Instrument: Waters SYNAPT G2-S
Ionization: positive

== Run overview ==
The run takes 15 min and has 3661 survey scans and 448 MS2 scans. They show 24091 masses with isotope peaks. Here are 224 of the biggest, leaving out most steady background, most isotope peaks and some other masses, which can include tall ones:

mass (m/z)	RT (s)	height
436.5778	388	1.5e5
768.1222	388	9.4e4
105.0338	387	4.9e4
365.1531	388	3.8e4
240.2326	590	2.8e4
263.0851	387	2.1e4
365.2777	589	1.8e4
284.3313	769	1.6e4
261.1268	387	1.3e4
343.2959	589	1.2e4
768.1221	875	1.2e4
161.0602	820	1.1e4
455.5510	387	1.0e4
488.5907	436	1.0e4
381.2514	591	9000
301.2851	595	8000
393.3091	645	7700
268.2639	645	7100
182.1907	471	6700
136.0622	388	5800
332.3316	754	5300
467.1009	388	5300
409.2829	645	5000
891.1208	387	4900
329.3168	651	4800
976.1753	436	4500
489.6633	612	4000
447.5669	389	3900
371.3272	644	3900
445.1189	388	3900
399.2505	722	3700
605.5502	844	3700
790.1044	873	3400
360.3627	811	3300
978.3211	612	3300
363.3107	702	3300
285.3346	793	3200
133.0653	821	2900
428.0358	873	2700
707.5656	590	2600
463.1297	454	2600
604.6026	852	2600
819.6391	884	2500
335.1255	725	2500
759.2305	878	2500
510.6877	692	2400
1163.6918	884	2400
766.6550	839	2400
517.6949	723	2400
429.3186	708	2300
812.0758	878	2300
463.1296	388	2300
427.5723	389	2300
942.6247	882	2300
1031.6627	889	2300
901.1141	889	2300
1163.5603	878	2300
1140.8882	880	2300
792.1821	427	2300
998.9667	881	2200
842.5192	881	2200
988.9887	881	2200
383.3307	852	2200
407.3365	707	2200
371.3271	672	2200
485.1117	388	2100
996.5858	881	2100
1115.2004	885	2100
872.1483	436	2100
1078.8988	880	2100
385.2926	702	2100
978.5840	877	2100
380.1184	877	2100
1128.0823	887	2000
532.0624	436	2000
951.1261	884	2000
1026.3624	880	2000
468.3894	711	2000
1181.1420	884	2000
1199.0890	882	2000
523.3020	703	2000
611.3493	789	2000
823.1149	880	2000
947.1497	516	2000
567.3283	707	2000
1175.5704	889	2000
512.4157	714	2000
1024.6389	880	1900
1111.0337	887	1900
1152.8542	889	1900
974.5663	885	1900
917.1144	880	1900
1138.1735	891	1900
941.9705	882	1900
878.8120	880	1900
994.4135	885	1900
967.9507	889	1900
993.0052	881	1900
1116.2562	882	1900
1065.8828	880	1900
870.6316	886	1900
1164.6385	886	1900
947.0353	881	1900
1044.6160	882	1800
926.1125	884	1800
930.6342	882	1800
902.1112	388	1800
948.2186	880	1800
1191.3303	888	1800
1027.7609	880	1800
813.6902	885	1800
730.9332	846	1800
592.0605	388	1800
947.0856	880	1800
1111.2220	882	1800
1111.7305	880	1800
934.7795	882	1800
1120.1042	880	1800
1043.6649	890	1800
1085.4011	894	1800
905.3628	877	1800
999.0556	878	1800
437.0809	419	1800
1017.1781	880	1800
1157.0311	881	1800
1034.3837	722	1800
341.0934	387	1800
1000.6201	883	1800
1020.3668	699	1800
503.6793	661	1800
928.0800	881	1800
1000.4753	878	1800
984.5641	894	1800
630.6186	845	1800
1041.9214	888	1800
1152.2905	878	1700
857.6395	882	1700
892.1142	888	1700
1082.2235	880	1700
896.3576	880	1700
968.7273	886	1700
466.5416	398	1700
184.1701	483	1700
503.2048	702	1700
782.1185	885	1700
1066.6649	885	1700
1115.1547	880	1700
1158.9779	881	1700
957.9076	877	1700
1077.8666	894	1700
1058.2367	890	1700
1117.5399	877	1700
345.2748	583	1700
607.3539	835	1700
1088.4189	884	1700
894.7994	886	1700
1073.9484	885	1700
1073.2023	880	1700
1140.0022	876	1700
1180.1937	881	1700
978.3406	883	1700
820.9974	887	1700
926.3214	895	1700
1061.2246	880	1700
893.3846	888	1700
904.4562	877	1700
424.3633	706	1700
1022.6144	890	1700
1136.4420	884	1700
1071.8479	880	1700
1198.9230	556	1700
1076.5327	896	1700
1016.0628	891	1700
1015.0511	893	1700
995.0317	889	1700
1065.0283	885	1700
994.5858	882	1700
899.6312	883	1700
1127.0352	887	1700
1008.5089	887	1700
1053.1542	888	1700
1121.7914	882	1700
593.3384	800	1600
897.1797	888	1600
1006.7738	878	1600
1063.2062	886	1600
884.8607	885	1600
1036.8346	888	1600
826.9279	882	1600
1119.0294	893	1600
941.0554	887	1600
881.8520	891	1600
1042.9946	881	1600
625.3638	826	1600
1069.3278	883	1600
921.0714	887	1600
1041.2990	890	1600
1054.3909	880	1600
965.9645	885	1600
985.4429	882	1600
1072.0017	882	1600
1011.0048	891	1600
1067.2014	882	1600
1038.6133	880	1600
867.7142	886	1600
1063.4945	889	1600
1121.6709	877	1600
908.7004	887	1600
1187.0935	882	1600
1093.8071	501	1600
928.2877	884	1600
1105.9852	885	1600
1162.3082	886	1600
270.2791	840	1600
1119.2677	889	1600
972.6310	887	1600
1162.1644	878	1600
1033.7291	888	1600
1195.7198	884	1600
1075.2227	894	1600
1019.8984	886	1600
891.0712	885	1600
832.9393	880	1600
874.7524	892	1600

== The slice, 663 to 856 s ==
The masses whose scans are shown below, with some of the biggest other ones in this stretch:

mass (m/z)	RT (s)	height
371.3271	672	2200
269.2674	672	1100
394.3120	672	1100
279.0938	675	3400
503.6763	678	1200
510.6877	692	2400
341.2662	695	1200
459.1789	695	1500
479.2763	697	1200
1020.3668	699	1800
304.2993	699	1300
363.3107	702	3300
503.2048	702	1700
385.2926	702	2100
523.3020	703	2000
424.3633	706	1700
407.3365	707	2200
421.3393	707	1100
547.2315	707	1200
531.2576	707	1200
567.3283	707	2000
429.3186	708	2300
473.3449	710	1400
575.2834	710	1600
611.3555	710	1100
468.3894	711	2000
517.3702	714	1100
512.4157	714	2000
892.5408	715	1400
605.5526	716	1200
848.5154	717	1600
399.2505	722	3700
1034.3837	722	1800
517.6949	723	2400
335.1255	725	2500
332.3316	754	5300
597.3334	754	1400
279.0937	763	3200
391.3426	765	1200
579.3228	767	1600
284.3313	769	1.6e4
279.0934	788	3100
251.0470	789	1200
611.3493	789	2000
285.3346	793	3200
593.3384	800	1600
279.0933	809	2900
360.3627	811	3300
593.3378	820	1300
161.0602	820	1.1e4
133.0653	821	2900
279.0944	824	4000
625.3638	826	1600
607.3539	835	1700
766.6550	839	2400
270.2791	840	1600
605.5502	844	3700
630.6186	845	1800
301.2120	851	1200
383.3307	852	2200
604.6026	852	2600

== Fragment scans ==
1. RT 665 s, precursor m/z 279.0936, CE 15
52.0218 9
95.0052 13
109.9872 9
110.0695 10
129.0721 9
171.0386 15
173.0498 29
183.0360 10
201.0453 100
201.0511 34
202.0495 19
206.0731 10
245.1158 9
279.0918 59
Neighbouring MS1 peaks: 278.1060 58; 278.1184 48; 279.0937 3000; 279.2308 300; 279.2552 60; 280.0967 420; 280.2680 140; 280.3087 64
Triphenylphosphine oxide, O=P(c1ccccc1)(c1ccccc1)c1ccccc1; C18H15OP, [M+H]+. No standard was run. Confidence 1.00.
Peak assignments:
- 279.0918 = C18H16OP+ precursor
- 201.0453 = C12H10OP+ (*P(=O)(c1ccccc1)c1ccccc1)
Ranked candidates for C18H15OP [M+H]+:
- Triphenylphosphine oxide, O=P(c1ccccc1)(c1ccccc1)c1ccccc1: 1.00
- something else: 0.00

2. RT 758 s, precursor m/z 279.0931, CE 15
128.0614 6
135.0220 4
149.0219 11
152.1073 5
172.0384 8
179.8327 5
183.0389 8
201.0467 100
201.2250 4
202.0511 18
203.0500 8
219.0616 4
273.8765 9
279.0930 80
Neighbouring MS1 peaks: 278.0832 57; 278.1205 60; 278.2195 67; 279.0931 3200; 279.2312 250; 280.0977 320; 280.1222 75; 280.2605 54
Tentatively Triphenylphosphine oxide, O=P(c1ccccc1)(c1ccccc1)c1ccccc1 (C18H15OP, [M+H]+). Confidence 0.57. Class: Benzene and substituted derivatives. A better scan would help confirm this.
Peak assignments:
- 279.0930 = C18H16OP+ precursor
- 201.0467 = C12H10OP+
Ranked candidates for C18H15OP [M+H]+:
- Triphenylphosphine oxide, O=P(c1ccccc1)(c1ccccc1)c1ccccc1: 0.57
- something else: 0.43

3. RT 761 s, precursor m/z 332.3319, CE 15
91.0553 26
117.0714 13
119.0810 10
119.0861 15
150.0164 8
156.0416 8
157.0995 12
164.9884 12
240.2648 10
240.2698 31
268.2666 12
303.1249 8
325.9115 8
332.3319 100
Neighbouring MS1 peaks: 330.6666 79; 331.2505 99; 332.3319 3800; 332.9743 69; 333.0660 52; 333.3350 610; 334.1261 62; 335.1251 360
[M]+ of C23H42N; a weak lead is Benzyl-dimethyl-tetradecylammonium, CCCCCCCCCCCCCC[N+](C)(C)Cc1ccccc1 or something close to it.

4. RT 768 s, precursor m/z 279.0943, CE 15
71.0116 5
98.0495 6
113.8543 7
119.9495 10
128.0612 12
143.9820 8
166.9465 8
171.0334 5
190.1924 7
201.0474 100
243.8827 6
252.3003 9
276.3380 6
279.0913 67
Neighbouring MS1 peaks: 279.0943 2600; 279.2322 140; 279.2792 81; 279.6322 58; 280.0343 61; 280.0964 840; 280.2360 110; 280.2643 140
Tentatively Triphenylphosphine oxide, O=P(c1ccccc1)(c1ccccc1)c1ccccc1 (C18H15OP, [M+H]+). Confidence 0.61. Class: Benzene and substituted derivatives.
Peak assignments:
- 279.0913 = C18H16OP+ precursor
- 201.0474 = C12H10OP+
Ranked candidates for C18H15OP [M+H]+:
- Triphenylphosphine oxide, O=P(c1ccccc1)(c1ccccc1)c1ccccc1: 0.61
- something else: 0.39

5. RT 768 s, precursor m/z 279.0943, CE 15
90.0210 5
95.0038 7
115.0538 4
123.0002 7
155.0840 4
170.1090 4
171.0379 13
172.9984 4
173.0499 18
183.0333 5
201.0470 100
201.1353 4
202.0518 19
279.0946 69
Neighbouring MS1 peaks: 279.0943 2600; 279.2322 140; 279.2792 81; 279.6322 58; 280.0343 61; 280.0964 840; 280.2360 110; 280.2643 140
Tentatively Triphenylphosphine oxide, O=P(c1ccccc1)(c1ccccc1)c1ccccc1 (C18H15OP, [M+H]+). Confidence 0.68. Class: Benzene and substituted derivatives.
Peak assignments:
- 279.0946 = C18H16OP+ precursor
- 201.0470 = C12H10OP+
- 123.0002 = C6H4OP+
Ranked candidates for C18H15OP [M+H]+:
- Triphenylphosphine oxide, O=P(c1ccccc1)(c1ccccc1)c1ccccc1: 0.68
- something else: 0.32

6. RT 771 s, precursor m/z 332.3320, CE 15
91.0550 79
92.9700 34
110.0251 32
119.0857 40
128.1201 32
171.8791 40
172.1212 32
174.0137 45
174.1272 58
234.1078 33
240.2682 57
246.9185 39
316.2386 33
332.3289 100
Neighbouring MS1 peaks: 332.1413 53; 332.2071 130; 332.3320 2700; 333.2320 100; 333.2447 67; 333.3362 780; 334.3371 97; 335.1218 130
Best ion formula, uncertain: C23H42N+. A better scan would help confirm this. Much of the strong signal is not assigned to this ion.

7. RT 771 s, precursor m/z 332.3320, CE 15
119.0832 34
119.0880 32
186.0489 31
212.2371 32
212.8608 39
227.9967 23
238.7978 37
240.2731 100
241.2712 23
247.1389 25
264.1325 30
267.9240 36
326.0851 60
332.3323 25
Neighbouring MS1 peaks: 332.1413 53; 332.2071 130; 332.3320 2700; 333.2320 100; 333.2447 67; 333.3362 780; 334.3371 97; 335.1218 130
Best ion formula, uncertain: C23H42N+. A better scan would help confirm this. Much of the strong signal is not assigned to this ion.

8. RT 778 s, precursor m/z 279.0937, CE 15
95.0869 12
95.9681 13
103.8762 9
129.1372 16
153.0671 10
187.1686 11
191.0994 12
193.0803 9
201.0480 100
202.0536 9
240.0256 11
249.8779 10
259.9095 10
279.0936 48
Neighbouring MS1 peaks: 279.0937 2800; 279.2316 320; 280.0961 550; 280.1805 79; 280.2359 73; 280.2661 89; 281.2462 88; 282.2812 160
Best ion formula, uncertain: C18H16OP+.

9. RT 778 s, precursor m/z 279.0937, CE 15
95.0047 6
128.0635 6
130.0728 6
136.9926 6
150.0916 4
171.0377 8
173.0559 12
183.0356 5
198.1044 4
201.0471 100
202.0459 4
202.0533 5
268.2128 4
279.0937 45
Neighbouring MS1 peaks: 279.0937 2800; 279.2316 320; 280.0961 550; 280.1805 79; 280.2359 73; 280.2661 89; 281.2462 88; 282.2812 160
Ion C18H16OP+, likely [M+H]+ of C18H15OP; structure open. Confidence 0.93. Class: Benzene and substituted derivatives. A better scan would help confirm this.
Peak assignments:
- 279.0937 = C18H16OP+ precursor
- 201.0471 = C12H10OP+
Ranked candidates for C18H15OP [M+H]+:
- Triphenylphosphine oxide, O=P(c1ccccc1)(c1ccccc1)c1ccccc1: 0.10
- something else: 0.90

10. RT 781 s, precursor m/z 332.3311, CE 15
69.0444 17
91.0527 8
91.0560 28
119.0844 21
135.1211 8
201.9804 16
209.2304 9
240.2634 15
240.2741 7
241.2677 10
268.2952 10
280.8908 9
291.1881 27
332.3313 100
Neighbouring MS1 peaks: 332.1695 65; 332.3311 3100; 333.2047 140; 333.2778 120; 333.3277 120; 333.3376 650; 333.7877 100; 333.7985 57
Best ion formula, uncertain: C23H42N+. A better scan would help confirm this.

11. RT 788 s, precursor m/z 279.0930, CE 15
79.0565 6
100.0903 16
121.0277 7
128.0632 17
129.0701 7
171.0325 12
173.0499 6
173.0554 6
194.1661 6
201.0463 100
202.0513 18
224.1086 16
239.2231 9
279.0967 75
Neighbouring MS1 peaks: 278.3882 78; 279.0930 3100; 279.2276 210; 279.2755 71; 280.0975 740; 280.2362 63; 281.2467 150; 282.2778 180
Mass differences fit C6H6 to 201.0463. No formula scored well. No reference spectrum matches.

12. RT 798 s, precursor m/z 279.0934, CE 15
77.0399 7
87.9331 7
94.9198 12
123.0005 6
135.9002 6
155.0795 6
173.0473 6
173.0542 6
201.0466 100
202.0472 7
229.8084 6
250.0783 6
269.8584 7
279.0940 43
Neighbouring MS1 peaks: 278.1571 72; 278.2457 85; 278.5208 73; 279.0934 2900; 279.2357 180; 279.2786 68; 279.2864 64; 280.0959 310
Tentatively Triphenylphosphine oxide, O=P(c1ccccc1)(c1ccccc1)c1ccccc1 (C18H15OP, [M+H]+). Confidence 0.61. Class: Benzene and substituted derivatives.
Peak assignments:
- 279.0940 = C18H16OP+ precursor
- 201.0466 = C12H10OP+
- 123.0005 = C6H4OP+
Ranked candidates for C18H15OP [M+H]+:
- Triphenylphosphine oxide, O=P(c1ccccc1)(c1ccccc1)c1ccccc1: 0.61
- something else: 0.39

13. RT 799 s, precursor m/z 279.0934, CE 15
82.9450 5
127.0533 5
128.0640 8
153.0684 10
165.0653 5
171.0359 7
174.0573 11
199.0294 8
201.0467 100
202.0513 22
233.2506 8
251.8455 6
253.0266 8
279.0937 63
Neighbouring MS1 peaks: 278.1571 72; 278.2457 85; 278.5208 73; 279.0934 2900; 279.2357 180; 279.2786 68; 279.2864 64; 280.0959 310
Tentatively Triphenylphosphine oxide, O=P(c1ccccc1)(c1ccccc1)c1ccccc1 (C18H15OP, [M+H]+). Confidence 0.61. Class: Benzene and substituted derivatives.
Peak assignments:
- 279.0937 = C18H16OP+ precursor
- 201.0467 = C12H10OP+
- 199.0294 = C12H8OP+
Ranked candidates for C18H15OP [M+H]+:
- Triphenylphosphine oxide, O=P(c1ccccc1)(c1ccccc1)c1ccccc1: 0.61
- something else: 0.39

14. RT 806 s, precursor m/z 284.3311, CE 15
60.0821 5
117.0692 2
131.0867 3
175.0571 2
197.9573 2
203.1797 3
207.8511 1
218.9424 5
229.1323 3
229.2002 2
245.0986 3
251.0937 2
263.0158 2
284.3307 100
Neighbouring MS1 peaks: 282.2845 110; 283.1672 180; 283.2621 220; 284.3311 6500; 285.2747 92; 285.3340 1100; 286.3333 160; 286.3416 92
Best ion formula, uncertain: C19H42N+.

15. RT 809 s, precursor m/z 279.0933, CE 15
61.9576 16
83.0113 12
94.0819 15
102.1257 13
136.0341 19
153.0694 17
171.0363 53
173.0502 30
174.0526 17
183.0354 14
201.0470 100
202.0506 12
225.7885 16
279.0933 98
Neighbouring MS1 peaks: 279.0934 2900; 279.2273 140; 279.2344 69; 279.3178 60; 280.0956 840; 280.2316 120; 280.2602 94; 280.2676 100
Tentatively Triphenylphosphine oxide, O=P(c1ccccc1)(c1ccccc1)c1ccccc1 (C18H15OP, [M+H]+). Confidence 0.61. Class: Benzene and substituted derivatives.
Peak assignments:
- 279.0933 = C18H16OP+ precursor
- 201.0470 = C12H10OP+
Ranked candidates for C18H15OP [M+H]+:
- Triphenylphosphine oxide, O=P(c1ccccc1)(c1ccccc1)c1ccccc1: 0.61
- something else: 0.39

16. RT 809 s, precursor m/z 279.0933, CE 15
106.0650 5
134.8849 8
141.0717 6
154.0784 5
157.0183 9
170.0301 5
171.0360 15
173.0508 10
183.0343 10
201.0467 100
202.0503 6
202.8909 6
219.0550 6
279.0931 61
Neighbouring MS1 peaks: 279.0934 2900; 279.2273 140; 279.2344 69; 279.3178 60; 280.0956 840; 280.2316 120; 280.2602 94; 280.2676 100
Ion C18H16OP+, likely [M+H]+ of C18H15OP; structure open. Confidence 0.93. Class: Benzene and substituted derivatives. A better scan would help confirm this.
Peak assignments:
- 279.0931 = C18H16OP+ precursor
- 201.0467 = C12H10OP+
Ranked candidates for C18H15OP [M+H]+:
- Triphenylphosphine oxide, O=P(c1ccccc1)(c1ccccc1)c1ccccc1: 0.10
- something else: 0.90

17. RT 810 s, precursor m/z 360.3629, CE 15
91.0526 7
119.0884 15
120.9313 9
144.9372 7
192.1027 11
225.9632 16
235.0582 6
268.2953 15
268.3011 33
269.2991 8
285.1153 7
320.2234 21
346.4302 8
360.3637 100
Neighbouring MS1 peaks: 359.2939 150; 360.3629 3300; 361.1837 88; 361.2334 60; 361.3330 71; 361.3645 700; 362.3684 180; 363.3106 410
Best ion formula, uncertain: C25H46N+.

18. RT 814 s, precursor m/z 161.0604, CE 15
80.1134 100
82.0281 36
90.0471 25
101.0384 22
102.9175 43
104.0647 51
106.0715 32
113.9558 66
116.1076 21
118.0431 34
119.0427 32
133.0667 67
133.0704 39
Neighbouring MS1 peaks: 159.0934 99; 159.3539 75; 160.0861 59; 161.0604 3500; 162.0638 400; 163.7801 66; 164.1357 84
The ion is C10H9O2+. A better scan would help confirm this. Much of the strong signal is not assigned to this ion.

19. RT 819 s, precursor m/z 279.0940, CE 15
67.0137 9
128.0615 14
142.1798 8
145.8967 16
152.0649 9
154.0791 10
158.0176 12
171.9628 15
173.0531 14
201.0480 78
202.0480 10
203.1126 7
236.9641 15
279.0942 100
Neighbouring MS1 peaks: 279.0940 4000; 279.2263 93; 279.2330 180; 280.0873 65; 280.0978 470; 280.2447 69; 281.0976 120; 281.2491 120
Best ion formula, uncertain: C18H16OP+.

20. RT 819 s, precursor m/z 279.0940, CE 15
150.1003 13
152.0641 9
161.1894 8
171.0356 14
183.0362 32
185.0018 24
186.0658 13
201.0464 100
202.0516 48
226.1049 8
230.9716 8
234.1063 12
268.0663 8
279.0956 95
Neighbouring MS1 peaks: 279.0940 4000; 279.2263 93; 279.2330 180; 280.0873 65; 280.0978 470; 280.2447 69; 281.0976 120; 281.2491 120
Tentatively Triphenylphosphine oxide, O=P(c1ccccc1)(c1ccccc1)c1ccccc1 (C18H15OP, [M+H]+). Confidence 0.61. Class: Benzene and substituted derivatives.
Peak assignments:
- 201.0464 = C12H10OP+
Ranked candidates for C18H15OP [M+H]+:
- Triphenylphosphine oxide, O=P(c1ccccc1)(c1ccccc1)c1ccccc1: 0.61
- something else: 0.39

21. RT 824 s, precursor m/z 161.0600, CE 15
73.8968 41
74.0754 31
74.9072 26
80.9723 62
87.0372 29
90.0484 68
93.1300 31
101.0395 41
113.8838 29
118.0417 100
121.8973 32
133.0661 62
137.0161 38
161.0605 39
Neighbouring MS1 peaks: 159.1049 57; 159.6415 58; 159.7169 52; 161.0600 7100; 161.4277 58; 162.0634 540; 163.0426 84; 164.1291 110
The ion is C10H9O2+. A better scan would help confirm this. Much of the strong signal is not assigned to this ion.

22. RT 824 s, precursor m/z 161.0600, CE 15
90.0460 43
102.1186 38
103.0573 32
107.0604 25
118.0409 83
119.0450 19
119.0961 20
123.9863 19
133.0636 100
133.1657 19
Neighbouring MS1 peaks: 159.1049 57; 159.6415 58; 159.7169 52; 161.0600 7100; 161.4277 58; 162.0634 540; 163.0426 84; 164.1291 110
Ion C10H9O2+, likely [M+H]+ of C10H8O2; structure open. Confidence 0.78.
Peak assignments:
- 133.0636 = C9H9O+
Ranked candidates for C10H8O2 [M+H]+:
- 4-methoxyinden-1-one, COc1cccc2c1C=CC2=O: 0.11
- 4-methoxybicyclo[4.2.0]octa-1,3,5,7-tetraene-3-carbaldehyde, COc1cc2c(cc1C=O)C=C2: 0.05
- 7-methoxyinden-1-one, COc1cccc2c1C(=O)C=C2: 0.04
- something else: 0.80

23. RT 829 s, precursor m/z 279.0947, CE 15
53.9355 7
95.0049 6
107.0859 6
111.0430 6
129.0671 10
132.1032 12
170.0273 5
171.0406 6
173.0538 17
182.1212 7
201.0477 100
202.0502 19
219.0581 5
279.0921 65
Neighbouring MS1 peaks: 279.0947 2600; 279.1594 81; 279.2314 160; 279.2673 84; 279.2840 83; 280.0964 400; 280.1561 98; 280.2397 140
Tentatively Triphenylphosphine oxide, O=P(c1ccccc1)(c1ccccc1)c1ccccc1 (C18H15OP, [M+H]+). Confidence 0.58. Class: Benzene and substituted derivatives. A better scan would help confirm this.
Peak assignments:
- 279.0921 = C18H16OP+ precursor
- 201.0477 = C12H10OP+
Ranked candidates for C18H15OP [M+H]+:
- Triphenylphosphine oxide, O=P(c1ccccc1)(c1ccccc1)c1ccccc1: 0.58
- something else: 0.42

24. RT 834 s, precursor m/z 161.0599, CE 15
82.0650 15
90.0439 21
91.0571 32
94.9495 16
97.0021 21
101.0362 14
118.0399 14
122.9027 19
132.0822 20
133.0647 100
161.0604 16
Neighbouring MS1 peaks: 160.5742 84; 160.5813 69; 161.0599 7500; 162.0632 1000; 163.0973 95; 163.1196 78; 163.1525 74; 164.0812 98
Tentatively 4-Methylcoumarin, Cc1cc(=O)oc2ccccc12 (C10H8O2, [M+H]+). Much of the strong signal is not assigned to this ion.

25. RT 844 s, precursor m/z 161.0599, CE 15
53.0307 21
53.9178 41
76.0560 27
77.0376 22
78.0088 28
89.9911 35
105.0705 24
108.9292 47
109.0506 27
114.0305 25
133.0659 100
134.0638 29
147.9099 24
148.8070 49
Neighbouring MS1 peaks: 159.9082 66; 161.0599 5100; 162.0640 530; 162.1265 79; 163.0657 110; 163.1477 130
Best ion formula, uncertain: C10H9O2+. Much of the strong signal is not assigned to this ion.

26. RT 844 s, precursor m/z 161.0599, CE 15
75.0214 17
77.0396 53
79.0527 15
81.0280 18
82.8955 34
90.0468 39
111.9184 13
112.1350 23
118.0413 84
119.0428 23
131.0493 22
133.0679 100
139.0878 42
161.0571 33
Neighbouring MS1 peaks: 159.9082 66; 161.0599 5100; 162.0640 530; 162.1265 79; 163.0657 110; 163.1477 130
Ion C10H9O2+, likely [M+H]+ of C10H8O2; structure open.

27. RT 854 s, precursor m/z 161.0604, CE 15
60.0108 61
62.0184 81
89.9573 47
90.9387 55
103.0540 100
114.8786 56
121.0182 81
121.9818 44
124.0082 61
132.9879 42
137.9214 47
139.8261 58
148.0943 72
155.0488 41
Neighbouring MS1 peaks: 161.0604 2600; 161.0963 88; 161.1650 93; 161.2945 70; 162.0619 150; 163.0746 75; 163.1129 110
Best ion formula, uncertain: C10H9O2+. A better scan would help confirm this. Much of the strong signal is not assigned to this ion.

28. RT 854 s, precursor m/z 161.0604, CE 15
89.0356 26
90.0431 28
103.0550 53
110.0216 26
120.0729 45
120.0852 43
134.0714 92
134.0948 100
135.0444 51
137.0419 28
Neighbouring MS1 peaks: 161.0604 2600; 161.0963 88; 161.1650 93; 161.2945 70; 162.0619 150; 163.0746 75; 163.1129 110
Best ion formula, uncertain: C10H9O2+. A better scan would help confirm this. Much of the strong signal is not assigned to this ion.

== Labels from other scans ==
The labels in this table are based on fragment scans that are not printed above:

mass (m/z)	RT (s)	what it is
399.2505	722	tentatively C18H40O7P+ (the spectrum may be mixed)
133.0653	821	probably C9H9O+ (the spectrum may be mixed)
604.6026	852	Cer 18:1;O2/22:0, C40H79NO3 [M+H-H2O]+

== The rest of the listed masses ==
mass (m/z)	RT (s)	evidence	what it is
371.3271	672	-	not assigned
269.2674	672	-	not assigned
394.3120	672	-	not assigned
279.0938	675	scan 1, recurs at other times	Triphenylphosphine oxide, C18H15OP [M+H]+, usually a lab contaminant (perhaps background, or a peak's tail)
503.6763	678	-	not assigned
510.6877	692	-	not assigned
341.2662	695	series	likely an ethoxylated polymer, one of a series with steps of C2H4O
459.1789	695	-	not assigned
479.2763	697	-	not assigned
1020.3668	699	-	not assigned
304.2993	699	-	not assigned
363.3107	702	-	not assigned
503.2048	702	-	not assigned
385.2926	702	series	likely an ethoxylated polymer, one of a series with steps of C2H4O
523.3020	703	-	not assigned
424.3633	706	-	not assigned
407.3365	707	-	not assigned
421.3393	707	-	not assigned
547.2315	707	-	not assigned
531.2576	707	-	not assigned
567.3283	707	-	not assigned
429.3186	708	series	likely an ethoxylated polymer, one of a series with steps of C2H4O
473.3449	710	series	likely an ethoxylated polymer, one of a series with steps of C2H4O
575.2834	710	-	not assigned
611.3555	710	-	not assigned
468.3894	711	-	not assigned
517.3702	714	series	likely an ethoxylated polymer, one of a series with steps of C2H4O
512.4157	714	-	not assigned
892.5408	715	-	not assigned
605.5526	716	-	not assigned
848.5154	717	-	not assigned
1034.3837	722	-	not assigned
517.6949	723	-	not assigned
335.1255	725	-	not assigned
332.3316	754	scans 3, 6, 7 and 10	tentatively Benzyl-dimethyl-tetradecylammonium or an isomer, C23H42N [M]+, usually a lab contaminant
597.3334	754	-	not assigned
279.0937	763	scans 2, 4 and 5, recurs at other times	tentatively Triphenylphosphine oxide, C18H15OP [M+H]+, usually a lab contaminant (perhaps background, or a peak's tail)
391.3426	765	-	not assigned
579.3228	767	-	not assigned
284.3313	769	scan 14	tentatively C19H42N+
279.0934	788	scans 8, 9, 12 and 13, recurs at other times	tentatively Triphenylphosphine oxide, C18H15OP [M+H]+, usually a lab contaminant (perhaps background, or a peak's tail)
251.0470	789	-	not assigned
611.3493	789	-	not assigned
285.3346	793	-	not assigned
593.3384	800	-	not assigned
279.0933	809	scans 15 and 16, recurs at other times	tentatively Triphenylphosphine oxide, C18H15OP [M+H]+, usually a lab contaminant (perhaps background, or a peak's tail)
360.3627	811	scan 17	tentatively C25H46N+
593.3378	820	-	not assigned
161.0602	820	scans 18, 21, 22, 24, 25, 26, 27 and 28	tentatively 4-Methylcoumarin, C10H8O2 [M+H]+ (the spectrum may be mixed)
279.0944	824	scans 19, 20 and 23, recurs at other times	tentatively Triphenylphosphine oxide, C18H15OP [M+H]+, usually a lab contaminant (perhaps background, or a peak's tail)
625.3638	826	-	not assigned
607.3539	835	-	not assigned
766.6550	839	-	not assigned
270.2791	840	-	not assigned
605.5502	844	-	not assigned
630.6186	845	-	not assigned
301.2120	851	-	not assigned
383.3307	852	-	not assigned